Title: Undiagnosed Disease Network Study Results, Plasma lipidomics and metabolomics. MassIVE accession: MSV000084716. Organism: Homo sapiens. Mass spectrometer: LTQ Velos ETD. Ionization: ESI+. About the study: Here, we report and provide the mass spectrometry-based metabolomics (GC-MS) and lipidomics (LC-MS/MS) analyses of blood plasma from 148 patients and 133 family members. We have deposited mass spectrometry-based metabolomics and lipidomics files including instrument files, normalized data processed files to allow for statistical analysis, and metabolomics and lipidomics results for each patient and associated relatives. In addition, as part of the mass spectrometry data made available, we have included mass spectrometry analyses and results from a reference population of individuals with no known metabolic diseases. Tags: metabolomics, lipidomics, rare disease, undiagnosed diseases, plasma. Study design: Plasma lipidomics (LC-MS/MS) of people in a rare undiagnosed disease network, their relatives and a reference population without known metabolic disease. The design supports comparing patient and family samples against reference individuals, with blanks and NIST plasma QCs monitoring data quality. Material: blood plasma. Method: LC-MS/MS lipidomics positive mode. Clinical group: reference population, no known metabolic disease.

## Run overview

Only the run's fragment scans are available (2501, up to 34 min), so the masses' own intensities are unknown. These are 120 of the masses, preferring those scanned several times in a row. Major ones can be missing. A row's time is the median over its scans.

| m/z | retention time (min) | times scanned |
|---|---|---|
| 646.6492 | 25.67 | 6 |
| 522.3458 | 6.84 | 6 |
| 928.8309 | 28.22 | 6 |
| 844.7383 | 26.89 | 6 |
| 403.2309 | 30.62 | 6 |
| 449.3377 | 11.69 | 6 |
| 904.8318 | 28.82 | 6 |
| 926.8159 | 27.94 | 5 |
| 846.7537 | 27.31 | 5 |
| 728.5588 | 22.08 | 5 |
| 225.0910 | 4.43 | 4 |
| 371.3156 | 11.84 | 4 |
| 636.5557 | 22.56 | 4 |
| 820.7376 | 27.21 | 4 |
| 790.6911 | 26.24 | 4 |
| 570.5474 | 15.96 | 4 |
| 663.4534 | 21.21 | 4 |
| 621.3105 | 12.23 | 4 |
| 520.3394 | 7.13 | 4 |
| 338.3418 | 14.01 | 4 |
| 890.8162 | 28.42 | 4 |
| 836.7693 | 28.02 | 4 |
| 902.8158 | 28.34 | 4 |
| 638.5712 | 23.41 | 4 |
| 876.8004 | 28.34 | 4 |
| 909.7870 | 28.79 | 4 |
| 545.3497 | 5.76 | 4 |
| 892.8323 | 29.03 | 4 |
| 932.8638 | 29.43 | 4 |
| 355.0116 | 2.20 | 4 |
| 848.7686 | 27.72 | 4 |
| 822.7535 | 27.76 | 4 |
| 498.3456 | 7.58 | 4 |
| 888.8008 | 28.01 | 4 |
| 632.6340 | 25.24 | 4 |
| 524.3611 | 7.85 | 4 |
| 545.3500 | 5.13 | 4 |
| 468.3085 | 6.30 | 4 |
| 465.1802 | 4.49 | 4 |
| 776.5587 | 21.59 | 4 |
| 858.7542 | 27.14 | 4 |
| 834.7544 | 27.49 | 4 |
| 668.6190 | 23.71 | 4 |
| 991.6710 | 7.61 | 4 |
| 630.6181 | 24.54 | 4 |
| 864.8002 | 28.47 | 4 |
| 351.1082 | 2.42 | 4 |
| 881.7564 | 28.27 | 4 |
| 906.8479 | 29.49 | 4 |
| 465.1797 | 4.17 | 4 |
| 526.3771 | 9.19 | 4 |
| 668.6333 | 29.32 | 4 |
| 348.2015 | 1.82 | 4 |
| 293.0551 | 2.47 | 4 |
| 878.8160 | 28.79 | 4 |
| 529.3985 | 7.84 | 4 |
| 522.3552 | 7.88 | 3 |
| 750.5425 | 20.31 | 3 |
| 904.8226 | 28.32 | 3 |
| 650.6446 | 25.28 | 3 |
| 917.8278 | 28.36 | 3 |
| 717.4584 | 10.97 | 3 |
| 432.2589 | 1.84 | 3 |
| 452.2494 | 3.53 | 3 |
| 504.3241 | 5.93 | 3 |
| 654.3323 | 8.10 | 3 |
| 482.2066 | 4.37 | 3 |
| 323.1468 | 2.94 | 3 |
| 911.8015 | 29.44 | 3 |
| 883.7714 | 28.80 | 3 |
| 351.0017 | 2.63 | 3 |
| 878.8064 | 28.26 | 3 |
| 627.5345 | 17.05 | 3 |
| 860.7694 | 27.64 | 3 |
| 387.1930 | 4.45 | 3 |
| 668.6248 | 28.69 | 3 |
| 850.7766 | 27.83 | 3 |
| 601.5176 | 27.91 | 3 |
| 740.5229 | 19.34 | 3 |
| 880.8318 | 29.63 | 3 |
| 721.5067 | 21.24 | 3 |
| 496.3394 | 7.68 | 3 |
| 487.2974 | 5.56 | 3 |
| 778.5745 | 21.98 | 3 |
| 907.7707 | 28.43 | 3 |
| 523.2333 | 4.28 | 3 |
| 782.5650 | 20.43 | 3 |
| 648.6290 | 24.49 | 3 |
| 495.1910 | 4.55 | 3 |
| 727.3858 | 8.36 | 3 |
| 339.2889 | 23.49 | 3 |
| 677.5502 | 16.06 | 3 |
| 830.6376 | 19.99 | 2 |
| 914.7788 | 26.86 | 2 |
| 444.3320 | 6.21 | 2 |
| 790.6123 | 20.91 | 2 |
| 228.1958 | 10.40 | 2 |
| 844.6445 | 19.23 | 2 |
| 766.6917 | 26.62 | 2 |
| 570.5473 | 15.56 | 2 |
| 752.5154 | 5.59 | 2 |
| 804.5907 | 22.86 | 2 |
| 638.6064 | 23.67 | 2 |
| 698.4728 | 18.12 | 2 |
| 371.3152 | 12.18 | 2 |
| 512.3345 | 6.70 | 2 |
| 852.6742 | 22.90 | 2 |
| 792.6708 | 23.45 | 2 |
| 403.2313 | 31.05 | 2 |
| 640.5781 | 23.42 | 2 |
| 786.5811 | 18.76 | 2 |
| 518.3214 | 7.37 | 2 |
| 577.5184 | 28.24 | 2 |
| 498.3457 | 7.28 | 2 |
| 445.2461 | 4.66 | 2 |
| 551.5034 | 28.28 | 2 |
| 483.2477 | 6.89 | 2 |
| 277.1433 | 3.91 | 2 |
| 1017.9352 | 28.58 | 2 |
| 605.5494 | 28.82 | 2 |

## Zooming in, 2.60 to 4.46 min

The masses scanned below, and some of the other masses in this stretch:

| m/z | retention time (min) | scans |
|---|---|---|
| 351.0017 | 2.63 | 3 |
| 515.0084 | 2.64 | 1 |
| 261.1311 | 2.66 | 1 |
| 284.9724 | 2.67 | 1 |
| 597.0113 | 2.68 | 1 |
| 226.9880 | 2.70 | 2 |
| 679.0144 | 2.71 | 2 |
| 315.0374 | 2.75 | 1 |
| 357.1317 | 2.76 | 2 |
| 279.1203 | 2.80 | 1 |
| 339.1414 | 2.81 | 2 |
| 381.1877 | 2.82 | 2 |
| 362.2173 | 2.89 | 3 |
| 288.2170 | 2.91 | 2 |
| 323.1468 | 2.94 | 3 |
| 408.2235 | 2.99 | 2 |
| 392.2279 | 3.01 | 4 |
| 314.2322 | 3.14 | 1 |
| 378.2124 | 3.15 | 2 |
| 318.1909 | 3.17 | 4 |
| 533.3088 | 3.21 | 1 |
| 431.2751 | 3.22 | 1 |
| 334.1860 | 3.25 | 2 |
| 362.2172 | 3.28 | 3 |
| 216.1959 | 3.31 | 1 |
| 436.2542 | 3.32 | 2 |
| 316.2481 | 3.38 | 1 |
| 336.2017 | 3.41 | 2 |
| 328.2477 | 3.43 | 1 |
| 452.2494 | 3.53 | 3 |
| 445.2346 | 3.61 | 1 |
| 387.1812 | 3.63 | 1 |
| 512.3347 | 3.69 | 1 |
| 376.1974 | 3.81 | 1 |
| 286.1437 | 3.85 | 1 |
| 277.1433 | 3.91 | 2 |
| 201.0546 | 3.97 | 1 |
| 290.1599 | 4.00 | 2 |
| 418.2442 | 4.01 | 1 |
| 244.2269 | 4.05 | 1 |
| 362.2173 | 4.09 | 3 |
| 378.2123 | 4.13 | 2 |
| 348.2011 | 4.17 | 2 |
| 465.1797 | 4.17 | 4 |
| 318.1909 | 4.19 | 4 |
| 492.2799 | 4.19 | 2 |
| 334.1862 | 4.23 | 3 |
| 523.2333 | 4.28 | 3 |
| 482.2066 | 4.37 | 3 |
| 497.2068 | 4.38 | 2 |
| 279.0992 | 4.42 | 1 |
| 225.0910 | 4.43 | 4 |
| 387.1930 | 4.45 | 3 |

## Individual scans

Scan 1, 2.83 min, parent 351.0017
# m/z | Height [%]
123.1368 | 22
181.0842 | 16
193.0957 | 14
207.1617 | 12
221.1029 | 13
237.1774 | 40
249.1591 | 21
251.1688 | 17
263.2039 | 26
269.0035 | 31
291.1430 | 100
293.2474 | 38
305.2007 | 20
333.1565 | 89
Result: Likely salt cluster ion: C8H12O8Na5+. This scan alone may not settle the call. (p = 0.95)

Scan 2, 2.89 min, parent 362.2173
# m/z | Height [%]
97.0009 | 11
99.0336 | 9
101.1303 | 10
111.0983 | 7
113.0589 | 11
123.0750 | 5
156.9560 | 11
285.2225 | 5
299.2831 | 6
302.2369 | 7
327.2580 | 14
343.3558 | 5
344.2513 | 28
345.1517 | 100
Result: Ion formula C17H32NO7+; adduct and structure open. This scan alone may not settle the call.

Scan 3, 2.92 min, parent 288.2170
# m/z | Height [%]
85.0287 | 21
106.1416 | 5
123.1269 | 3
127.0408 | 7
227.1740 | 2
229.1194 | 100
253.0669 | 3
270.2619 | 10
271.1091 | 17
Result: Ion formula probably C15H30NO4+.

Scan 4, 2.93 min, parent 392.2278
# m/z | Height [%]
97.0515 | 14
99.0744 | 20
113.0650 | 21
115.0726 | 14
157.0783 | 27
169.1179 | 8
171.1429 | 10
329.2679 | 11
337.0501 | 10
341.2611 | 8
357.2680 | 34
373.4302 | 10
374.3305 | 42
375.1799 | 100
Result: No formula scored well. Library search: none.

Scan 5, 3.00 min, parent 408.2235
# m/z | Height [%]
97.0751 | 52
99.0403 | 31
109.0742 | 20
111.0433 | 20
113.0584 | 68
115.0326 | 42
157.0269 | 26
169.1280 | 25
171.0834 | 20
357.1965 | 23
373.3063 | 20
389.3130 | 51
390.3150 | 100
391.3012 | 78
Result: No formula scored well. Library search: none.

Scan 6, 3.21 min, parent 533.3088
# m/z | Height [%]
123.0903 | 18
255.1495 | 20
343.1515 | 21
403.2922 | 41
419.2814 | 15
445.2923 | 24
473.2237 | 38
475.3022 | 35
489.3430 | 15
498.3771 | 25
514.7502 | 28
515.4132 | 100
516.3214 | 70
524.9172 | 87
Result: Ion formula probably C28H46NaO8+. This scan alone may not settle the call. Some main peaks are unassigned, so the spectrum may be mixed.

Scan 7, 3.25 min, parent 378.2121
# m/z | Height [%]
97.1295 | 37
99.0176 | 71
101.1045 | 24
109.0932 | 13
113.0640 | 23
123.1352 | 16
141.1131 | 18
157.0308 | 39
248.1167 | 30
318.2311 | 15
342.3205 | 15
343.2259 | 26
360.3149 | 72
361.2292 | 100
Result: Fragments with one fitting formula: 141.1131 C6H13N4+. No formula scored well. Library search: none.

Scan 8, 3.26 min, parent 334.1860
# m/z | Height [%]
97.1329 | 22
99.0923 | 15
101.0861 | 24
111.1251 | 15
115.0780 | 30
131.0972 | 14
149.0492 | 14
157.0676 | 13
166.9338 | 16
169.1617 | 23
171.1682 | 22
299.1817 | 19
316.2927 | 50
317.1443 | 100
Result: Ion formula C15H28NO7+; adduct and structure open. This scan alone may not settle the call.

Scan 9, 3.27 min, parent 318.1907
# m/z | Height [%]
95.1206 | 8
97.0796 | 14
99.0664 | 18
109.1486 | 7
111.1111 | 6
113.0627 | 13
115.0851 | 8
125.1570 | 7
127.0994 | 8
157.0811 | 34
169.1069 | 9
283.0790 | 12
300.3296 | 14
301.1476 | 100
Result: Ion formula C15H28NO6+; adduct and structure open. This scan alone may not settle the call. Some main peaks are unassigned, so the spectrum may be mixed.

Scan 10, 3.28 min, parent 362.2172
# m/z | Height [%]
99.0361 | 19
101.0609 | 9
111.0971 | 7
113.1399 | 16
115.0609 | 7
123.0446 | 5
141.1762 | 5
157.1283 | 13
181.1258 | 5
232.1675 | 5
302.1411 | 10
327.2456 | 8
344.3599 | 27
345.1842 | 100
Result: Ion formula C17H32NO7+; adduct and structure open. This scan alone may not settle the call. Some main peaks are unassigned, so the spectrum may be mixed.

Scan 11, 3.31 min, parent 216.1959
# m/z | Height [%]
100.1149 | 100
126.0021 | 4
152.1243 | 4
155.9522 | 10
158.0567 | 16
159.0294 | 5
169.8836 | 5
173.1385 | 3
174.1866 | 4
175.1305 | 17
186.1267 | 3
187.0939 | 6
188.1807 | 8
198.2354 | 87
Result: Ion formula C12H26NO2+; adduct and structure open. This scan alone may not settle the call.

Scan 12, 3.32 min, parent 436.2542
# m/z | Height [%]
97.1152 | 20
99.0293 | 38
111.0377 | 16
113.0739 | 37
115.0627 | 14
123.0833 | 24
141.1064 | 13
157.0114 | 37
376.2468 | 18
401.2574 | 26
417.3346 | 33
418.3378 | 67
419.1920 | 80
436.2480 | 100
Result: Ion formula probably C20H38NO9+. This scan alone may not settle the call.

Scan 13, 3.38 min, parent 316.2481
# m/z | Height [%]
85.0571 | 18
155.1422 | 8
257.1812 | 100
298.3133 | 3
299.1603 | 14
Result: Ion formula C17H34NO4+; adduct and structure open. This scan alone may not settle the call. Some main peaks are unassigned, so the spectrum may be mixed.

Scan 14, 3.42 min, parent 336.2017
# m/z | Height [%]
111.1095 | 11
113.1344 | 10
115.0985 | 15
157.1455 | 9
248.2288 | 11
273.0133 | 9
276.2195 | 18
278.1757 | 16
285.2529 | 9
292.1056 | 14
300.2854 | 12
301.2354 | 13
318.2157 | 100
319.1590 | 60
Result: Ion formula probably C15H30NO7+. This scan alone may not settle the call.

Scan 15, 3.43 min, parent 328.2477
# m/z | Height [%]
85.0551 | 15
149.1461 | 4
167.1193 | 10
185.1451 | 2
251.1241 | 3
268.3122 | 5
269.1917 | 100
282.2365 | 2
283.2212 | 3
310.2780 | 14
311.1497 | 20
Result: Ion formula C18H34NO4+; adduct and structure open. This scan alone may not settle the call.

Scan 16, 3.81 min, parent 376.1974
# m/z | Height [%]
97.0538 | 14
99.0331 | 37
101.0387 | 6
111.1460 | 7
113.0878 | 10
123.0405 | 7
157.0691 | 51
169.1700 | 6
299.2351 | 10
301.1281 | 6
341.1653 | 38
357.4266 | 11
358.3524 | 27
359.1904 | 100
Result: Ion formula probably C17H30NO8+. This scan alone may not settle the call.

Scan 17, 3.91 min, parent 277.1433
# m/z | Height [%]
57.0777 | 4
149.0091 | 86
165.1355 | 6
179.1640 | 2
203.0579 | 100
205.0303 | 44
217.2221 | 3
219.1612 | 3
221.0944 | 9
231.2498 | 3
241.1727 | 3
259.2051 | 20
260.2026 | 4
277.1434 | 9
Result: Ion formula C16H21O4+; adduct and structure open. This scan alone may not settle the call. Some main peaks are unassigned, so the spectrum may be mixed.

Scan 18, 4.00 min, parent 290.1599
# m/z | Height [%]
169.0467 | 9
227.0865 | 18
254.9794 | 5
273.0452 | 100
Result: Ion formula C13H24NO6+; adduct and structure open. This scan alone may not settle the call. Some main peaks are unassigned, so the spectrum may be mixed.

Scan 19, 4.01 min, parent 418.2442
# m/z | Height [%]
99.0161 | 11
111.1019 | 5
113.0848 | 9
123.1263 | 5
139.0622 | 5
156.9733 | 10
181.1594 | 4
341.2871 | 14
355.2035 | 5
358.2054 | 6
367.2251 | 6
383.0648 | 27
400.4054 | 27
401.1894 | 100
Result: Ion formula probably C20H36NO8+. This scan alone may not settle the call. Some main peaks are unassigned, so the spectrum may be mixed.

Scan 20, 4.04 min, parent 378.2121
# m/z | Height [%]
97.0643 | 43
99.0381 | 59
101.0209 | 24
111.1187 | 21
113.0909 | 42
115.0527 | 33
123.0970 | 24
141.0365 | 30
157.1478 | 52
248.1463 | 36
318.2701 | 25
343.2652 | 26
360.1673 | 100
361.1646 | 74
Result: Ion formula probably C17H32NO8+. This scan alone may not settle the call. Some main peaks are unassigned, so the spectrum may be mixed.

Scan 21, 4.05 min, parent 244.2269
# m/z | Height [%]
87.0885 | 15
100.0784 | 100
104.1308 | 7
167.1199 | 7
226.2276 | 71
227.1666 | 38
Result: Ion formula probably C14H30NO2+. This scan alone may not settle the call.

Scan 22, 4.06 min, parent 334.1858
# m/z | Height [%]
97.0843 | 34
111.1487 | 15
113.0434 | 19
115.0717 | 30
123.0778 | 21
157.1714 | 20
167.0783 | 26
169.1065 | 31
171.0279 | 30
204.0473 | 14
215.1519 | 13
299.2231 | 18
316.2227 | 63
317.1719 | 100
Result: Ion formula C15H28NO7+; adduct and structure open. This scan alone may not settle the call.

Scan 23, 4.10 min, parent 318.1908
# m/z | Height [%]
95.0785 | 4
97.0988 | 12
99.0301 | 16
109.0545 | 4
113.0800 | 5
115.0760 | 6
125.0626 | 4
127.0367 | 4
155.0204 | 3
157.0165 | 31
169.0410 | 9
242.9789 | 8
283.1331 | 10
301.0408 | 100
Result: Ion formula C15H28NO6+; adduct and structure open. This scan alone may not settle the call. Some main peaks are unassigned, so the spectrum may be mixed.

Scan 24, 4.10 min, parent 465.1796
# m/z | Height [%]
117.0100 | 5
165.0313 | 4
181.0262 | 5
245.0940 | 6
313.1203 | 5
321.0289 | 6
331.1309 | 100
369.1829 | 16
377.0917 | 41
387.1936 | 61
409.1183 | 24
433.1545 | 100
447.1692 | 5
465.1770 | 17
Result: Mass differences fit CH4O to 433.1545, C4H8 to 409.1183. Ranked ion formulas (unconfirmed): C20H35O8P2+, score 0.66. The first would be C20H34O8P2 as [M+H]+. If C20H35O8P2+: peaks explained: 447.1692 C20H33O7P2+, 433.1545 C19H31O7P2+, 409.1183 C16H27O8P2+, 377.0917 C15H23O7P2+, 369.1829 C19H30O5P+, 321.0289 C11H15O7P2+, 313.1203 C15H22O5P+, 245.0940 C11H18O4P+, 181.0262 C5H10O5P+. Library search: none.

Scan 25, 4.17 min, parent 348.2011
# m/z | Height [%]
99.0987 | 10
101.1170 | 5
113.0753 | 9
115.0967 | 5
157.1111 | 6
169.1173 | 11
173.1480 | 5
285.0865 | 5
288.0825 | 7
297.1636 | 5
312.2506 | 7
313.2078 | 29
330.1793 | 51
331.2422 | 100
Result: Ion formula probably C16H30NO7+. This scan alone may not settle the call. Some main peaks are unassigned, so the spectrum may be mixed.

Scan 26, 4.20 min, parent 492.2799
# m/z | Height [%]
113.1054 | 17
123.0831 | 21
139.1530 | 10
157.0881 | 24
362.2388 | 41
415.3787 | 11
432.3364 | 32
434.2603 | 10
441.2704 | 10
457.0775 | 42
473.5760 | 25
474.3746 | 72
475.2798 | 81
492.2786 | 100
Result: Ion formula C23H42NO10+; adduct and structure open. This scan alone may not settle the call.

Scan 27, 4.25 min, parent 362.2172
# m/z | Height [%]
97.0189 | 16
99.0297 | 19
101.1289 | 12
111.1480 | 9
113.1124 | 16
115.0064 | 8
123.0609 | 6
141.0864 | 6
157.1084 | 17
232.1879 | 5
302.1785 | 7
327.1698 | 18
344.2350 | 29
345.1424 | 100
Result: Ion formula C17H32NO7+; adduct and structure open. This scan alone may not settle the call.

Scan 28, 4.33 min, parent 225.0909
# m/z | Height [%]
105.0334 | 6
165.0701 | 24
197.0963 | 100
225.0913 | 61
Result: [M+H-H2O]+ of C15H14O3; best candidate, uncertain: methyl 2-hydroxy-2,2-diphenylacetate, COC(=O)C(O)(c1ccccc1)c1ccccc1. (p = 0.69).
Peak formulas, by exact mass:
- 225.0913 C15H13O2+ (precursor)
- 197.0963 C14H13O+ (CO lost)
- 165.0701 C13H9+ (C2H4O2 lost)
- 105.0334 C7H5O+ (C8H8O lost)
Chance of each structure for C15H14O3 [M+H-H2O]+:
- 69% methyl 2-hydroxy-2,2-diphenylacetate, COC(=O)C(O)(c1ccccc1)c1ccccc1
- 31% not listed

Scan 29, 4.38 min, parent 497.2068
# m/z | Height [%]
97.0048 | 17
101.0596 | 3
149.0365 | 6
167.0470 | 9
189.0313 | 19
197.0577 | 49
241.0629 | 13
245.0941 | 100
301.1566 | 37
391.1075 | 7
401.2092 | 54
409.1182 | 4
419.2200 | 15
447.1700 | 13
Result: Ion formula probably C21H39O9P2+. (p = 0.51).
Peak formulas, by exact mass:
- 447.1700 C20H33O7P2+
- 401.2092 C20H34O6P+ (CH5O3P lost)
- 301.1566 C15H26O4P+ (C6H13O5P lost)
- 245.0941 C11H18O4P+
- 241.0629 C11H14O4P+
- 197.0577 C6H14O5P+
- 189.0313 C7H10O4P+
- 167.0470 C5H12O4P+
- 149.0365 C5H10O3P+
- 97.0048 CH6O3P+

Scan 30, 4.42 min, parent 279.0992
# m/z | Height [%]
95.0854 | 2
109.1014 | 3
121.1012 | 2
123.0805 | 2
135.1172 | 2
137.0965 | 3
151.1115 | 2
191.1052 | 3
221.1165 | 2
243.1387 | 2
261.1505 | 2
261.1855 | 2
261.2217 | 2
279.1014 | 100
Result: Fragments with one fitting formula: 137.0965 C9H13O+, 135.1172 C10H15+, 123.0805 C8H11O+, 121.1012 C9H13+, 109.1014 C8H13+, 95.0854 C7H11+. No formula scored well. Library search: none.

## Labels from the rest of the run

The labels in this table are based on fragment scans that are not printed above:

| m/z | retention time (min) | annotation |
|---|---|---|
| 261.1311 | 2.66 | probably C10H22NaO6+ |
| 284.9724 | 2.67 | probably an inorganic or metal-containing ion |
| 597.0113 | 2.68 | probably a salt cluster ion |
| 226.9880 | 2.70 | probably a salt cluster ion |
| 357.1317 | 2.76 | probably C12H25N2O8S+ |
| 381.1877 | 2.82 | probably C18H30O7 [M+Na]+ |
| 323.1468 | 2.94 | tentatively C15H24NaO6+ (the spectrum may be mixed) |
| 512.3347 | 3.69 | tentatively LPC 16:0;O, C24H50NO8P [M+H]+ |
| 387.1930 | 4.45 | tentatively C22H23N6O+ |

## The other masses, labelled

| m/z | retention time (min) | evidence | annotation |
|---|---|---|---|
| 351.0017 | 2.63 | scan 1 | probably a salt cluster ion |
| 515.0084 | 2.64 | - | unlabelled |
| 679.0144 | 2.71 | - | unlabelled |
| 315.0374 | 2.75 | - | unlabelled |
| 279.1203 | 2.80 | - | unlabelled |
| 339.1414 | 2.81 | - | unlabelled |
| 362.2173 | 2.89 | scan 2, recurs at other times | probably C17H32NO7+ (perhaps background, or a peak's tail) |
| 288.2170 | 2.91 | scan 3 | tentatively C15H30NO4+ |
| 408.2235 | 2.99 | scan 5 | unlabelled |
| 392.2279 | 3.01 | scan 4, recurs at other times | unlabelled (perhaps background, or a peak's tail) |
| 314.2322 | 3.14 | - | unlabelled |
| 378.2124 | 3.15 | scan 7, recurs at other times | unlabelled (perhaps background, or a peak's tail) |
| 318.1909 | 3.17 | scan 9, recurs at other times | probably C15H28NO6+ (the spectrum may be mixed) (perhaps background, or a peak's tail) |
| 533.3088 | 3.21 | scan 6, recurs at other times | tentatively C28H46NaO8+ (the spectrum may be mixed) (perhaps background, or a peak's tail) |
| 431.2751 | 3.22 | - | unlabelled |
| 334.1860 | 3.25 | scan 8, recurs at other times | probably C15H28NO7+ (perhaps background, or a peak's tail) |
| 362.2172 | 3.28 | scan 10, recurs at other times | probably C17H32NO7+ (the spectrum may be mixed) (perhaps background, or a peak's tail) |
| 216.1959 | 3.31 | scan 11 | probably C12H26NO2+ |
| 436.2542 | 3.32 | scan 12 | tentatively C20H38NO9+ |
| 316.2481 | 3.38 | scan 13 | probably C17H34NO4+ (the spectrum may be mixed) |
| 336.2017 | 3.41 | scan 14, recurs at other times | tentatively C15H30NO7+ (perhaps background, or a peak's tail) |
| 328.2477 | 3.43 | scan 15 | probably C18H34NO4+ |
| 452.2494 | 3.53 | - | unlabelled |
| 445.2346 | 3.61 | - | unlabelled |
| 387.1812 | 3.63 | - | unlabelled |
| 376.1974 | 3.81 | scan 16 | tentatively C17H30NO8+ |
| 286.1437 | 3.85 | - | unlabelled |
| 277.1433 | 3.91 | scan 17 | probably C16H21O4+ (the spectrum may be mixed) |
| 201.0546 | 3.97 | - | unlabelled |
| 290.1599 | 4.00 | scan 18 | probably C13H24NO6+ (the spectrum may be mixed) |
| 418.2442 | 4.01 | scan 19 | tentatively C20H36NO8+ (the spectrum may be mixed) |
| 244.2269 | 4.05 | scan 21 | tentatively C14H30NO2+ |
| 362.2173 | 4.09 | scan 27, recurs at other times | probably C17H32NO7+ (perhaps background, or a peak's tail) |
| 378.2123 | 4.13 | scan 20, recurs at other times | tentatively C17H32NO8+ (the spectrum may be mixed) (perhaps background, or a peak's tail) |
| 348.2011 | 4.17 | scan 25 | tentatively C16H30NO7+ (the spectrum may be mixed) |
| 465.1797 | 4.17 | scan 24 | unlabelled |
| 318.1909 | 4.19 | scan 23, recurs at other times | probably C15H28NO6+ (the spectrum may be mixed) (perhaps background, or a peak's tail) |
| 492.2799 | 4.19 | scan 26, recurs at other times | probably C23H42NO10+ (perhaps background, or a peak's tail) |
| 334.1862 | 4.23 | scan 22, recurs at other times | probably C15H28NO7+ (perhaps background, or a peak's tail) |
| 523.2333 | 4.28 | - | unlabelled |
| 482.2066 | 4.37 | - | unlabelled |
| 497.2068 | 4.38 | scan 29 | tentatively C21H39O9P2+ |
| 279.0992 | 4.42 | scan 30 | unlabelled |
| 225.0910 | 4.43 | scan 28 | tentatively methyl 2-hydroxy-2,2-diphenylacetate, C15H14O3 [M+H-H2O]+ |